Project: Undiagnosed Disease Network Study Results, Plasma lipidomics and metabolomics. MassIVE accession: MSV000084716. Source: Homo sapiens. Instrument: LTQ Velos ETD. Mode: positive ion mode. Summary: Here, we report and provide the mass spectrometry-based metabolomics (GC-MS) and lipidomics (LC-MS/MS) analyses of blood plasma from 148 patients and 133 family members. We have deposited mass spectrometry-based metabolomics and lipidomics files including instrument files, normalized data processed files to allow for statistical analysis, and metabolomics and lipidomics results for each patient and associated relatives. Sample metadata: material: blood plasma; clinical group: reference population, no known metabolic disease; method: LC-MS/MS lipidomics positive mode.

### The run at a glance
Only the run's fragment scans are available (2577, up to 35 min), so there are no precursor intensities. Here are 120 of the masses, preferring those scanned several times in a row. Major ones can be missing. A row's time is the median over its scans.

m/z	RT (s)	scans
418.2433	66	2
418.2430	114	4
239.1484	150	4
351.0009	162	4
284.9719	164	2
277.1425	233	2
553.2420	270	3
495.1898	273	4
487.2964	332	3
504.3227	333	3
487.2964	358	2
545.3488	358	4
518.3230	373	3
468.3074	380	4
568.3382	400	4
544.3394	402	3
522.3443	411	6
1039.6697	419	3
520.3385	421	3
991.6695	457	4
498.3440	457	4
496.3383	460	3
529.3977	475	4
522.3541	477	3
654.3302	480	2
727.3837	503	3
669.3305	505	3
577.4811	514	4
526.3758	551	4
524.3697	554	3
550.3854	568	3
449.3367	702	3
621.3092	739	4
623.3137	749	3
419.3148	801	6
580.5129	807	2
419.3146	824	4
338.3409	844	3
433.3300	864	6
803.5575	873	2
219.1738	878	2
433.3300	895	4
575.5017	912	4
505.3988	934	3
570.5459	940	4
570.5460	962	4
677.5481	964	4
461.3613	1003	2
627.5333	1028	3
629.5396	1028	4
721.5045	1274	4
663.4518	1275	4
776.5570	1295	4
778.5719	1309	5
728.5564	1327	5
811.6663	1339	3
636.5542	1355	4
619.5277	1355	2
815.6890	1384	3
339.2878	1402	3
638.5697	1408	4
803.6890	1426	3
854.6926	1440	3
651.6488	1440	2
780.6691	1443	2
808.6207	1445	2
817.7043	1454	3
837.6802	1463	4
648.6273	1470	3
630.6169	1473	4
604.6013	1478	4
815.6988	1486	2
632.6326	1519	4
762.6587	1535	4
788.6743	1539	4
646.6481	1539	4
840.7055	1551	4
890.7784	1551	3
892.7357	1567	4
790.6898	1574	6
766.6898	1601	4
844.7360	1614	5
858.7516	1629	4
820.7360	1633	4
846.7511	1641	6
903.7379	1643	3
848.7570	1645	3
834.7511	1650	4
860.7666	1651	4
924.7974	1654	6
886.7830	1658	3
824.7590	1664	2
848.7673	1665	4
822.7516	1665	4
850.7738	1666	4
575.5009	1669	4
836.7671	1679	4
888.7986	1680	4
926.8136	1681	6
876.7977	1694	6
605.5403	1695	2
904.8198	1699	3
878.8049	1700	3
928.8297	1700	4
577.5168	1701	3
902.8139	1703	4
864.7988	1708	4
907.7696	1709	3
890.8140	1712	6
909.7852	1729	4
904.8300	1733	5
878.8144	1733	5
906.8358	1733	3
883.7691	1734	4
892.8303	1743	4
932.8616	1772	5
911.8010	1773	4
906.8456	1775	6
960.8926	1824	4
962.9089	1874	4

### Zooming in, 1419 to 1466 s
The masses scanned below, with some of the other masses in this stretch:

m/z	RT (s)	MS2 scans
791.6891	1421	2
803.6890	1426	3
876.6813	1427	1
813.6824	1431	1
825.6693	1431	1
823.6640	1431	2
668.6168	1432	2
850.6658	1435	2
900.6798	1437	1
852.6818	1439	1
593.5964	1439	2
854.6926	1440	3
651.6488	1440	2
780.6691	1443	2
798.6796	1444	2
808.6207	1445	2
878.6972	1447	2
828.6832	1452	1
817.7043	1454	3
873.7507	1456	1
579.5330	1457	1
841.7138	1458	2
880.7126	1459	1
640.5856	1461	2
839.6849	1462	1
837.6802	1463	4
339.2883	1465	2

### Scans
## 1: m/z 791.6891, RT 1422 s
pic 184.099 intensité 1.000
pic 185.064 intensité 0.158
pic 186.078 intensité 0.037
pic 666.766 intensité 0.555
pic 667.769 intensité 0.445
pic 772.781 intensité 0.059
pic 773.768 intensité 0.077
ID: Ion formula probably C45H94N2O6P+. What was isolated is the M+2 isotope of that ion.

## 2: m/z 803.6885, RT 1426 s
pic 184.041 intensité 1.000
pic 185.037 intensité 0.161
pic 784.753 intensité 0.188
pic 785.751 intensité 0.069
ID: Ion formula probably C46H94N2O6P+. What was isolated is the M+2 isotope of that ion.

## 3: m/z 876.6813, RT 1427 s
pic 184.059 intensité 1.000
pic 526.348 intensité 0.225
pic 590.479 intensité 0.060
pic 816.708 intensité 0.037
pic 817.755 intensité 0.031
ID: Likely the lipid PC O-44:6 (C52H94NO7P, [M+H]+). This scan alone may not settle the call.
Fragment ions: 184.059 C8H10NO4+

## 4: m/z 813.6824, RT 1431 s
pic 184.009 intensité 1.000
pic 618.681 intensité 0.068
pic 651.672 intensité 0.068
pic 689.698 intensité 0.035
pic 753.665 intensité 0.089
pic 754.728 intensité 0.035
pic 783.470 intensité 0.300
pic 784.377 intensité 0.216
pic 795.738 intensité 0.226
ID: Ion formula probably C47H94N2O6P+. This scan alone may not settle the call.

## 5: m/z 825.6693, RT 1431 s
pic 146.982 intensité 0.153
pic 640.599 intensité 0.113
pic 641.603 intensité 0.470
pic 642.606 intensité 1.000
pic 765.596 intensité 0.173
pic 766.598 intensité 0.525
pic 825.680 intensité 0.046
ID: A weak lead: SM 41:1;O2, C46H93N2O6P, [M+Na]+. What was isolated is the M+2 isotope of that ion.

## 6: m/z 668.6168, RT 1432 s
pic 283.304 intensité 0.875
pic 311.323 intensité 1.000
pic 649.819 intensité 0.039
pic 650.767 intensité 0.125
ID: Ion formula probably C41H82NO5+. Some main peaks are unassigned, so the spectrum may be mixed.

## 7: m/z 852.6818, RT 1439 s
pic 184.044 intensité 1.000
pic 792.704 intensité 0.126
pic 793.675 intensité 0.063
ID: Ion formula probably C50H95NO7P+. This scan alone may not settle the call.

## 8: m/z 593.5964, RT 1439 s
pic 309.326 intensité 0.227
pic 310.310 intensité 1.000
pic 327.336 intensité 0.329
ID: Likely CCCCCCCCCCCCCCCCCC(=O)NCCNC(=O)CCCCCCCCCCCCCCCCC or a close isomer (C38H76N2O2, [M+H]+).
Fragment ions: 327.336 C20H43N2O+; 310.310 C20H40NO+; 309.326 C20H41N2+

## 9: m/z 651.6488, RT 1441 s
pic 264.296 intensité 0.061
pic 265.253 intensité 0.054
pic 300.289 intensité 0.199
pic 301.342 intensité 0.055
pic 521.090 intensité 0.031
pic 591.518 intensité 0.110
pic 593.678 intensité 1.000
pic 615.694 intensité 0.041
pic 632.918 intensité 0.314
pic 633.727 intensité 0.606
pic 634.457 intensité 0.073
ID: Likely inorganic or metal-containing ion. This scan alone may not settle the call.

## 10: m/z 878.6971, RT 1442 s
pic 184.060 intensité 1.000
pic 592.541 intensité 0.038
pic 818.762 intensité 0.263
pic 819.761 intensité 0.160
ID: Likely the lipid PC O-44:5 (C52H96NO7P, [M+H]+). This scan alone may not settle the call.
Fragment ions: 184.060 C8H10NO4+

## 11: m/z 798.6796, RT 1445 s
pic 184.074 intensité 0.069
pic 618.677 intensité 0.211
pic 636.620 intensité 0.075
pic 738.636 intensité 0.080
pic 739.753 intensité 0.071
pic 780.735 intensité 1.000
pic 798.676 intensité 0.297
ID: Composition C47H92NO8+; not identified further. This scan alone may not settle the call.

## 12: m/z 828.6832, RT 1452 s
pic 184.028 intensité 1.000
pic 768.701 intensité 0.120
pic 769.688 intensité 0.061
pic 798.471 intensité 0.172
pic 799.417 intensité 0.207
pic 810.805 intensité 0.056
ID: Composition C48H95NO7P+; not identified further. This scan alone may not settle the call.
Fragment ions: 184.028 C8H9O3P+•

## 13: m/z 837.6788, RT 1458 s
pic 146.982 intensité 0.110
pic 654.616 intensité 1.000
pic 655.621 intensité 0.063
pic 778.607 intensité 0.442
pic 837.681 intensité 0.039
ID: Likely the lipid SM 42:1;O2 (C47H95N2O6P, [M+Na]+).
Fragment ions: 837.681 precursor; 778.607 C44H86NNaO6P+ (C3H9N lost); 146.982 C2H5NaO4P+

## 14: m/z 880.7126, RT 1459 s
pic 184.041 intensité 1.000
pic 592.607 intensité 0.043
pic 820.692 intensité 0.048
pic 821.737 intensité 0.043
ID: Ion formula probably C52H99NO7P+. This scan alone may not settle the call.

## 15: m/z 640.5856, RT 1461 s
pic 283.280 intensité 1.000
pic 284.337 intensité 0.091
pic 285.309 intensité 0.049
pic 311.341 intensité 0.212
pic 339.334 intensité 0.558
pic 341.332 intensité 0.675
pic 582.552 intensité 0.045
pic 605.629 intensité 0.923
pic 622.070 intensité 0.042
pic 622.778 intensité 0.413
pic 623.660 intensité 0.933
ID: Ion formula probably C39H78NO5+. Some main peaks are unassigned, so the spectrum may be mixed.

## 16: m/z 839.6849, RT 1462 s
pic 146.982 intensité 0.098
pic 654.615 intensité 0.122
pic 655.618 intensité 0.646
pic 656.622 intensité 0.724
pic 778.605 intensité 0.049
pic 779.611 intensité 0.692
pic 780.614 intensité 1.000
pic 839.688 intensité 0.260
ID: Ion formula probably C47H95N2NaO6P+. What was isolated is the M+2 isotope of that ion.

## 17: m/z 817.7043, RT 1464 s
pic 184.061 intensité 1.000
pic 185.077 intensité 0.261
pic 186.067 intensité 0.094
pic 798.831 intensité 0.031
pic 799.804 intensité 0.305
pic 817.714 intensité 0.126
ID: A weak lead: SM 42:1;O2, C47H95N2O6P, [M+H]+. What was isolated is the M+2 isotope of that ion.

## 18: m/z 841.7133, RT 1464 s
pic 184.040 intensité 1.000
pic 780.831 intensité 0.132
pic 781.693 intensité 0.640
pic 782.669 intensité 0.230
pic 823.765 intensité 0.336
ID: Likely the lipid SM 44:2;O2 (C49H97N2O6P, [M+H]+). This scan alone may not settle the call.
Fragment ions: 781.693 C47H94N2O4P+ (C2H4O2 lost); 184.040 C11H6NO2+

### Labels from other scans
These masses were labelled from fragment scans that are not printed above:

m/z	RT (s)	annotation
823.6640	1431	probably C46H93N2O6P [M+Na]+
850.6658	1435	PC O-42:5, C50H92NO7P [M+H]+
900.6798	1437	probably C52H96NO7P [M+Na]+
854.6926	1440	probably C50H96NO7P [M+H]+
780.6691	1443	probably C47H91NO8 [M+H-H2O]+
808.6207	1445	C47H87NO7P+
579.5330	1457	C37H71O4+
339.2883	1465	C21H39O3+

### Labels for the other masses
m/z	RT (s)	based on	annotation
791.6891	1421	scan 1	perhaps an isotope peak of C45H94N2O6P+
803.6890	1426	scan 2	perhaps an isotope peak of C46H94N2O6P+
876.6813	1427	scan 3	likely PC O-44:6, C52H94NO7P [M+H]+
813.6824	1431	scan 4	tentatively C47H94N2O6P+
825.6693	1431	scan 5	perhaps an isotope peak of C46H93N2NaO6P+
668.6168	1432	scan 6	tentatively C41H82NO5+ (the spectrum may be mixed)
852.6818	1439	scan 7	tentatively C50H95NO7P+
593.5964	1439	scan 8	likely CCCCCCCCCCCCCCCCCC(=O)NCCNC(=O)CCCCCCCCCCCCCCCCC or an isomer, C38H76N2O2 [M+H]+, usually a lab contaminant
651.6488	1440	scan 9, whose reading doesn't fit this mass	unassigned
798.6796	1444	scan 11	probably C47H92NO8+
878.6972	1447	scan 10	likely PC O-44:5, C52H96NO7P [M+H]+
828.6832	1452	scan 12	probably C48H95NO7P+
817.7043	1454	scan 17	perhaps an isotope peak of C47H96N2O6P+
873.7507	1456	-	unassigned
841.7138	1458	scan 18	likely SM 44:2;O2, C49H97N2O6P [M+H]+
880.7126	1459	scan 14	tentatively C52H99NO7P+
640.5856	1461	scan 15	tentatively C39H78NO5+ (the spectrum may be mixed)
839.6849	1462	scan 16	perhaps an isotope peak of C47H95N2NaO6P+
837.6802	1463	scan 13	likely SM 42:1;O2, C47H95N2O6P [M+Na]+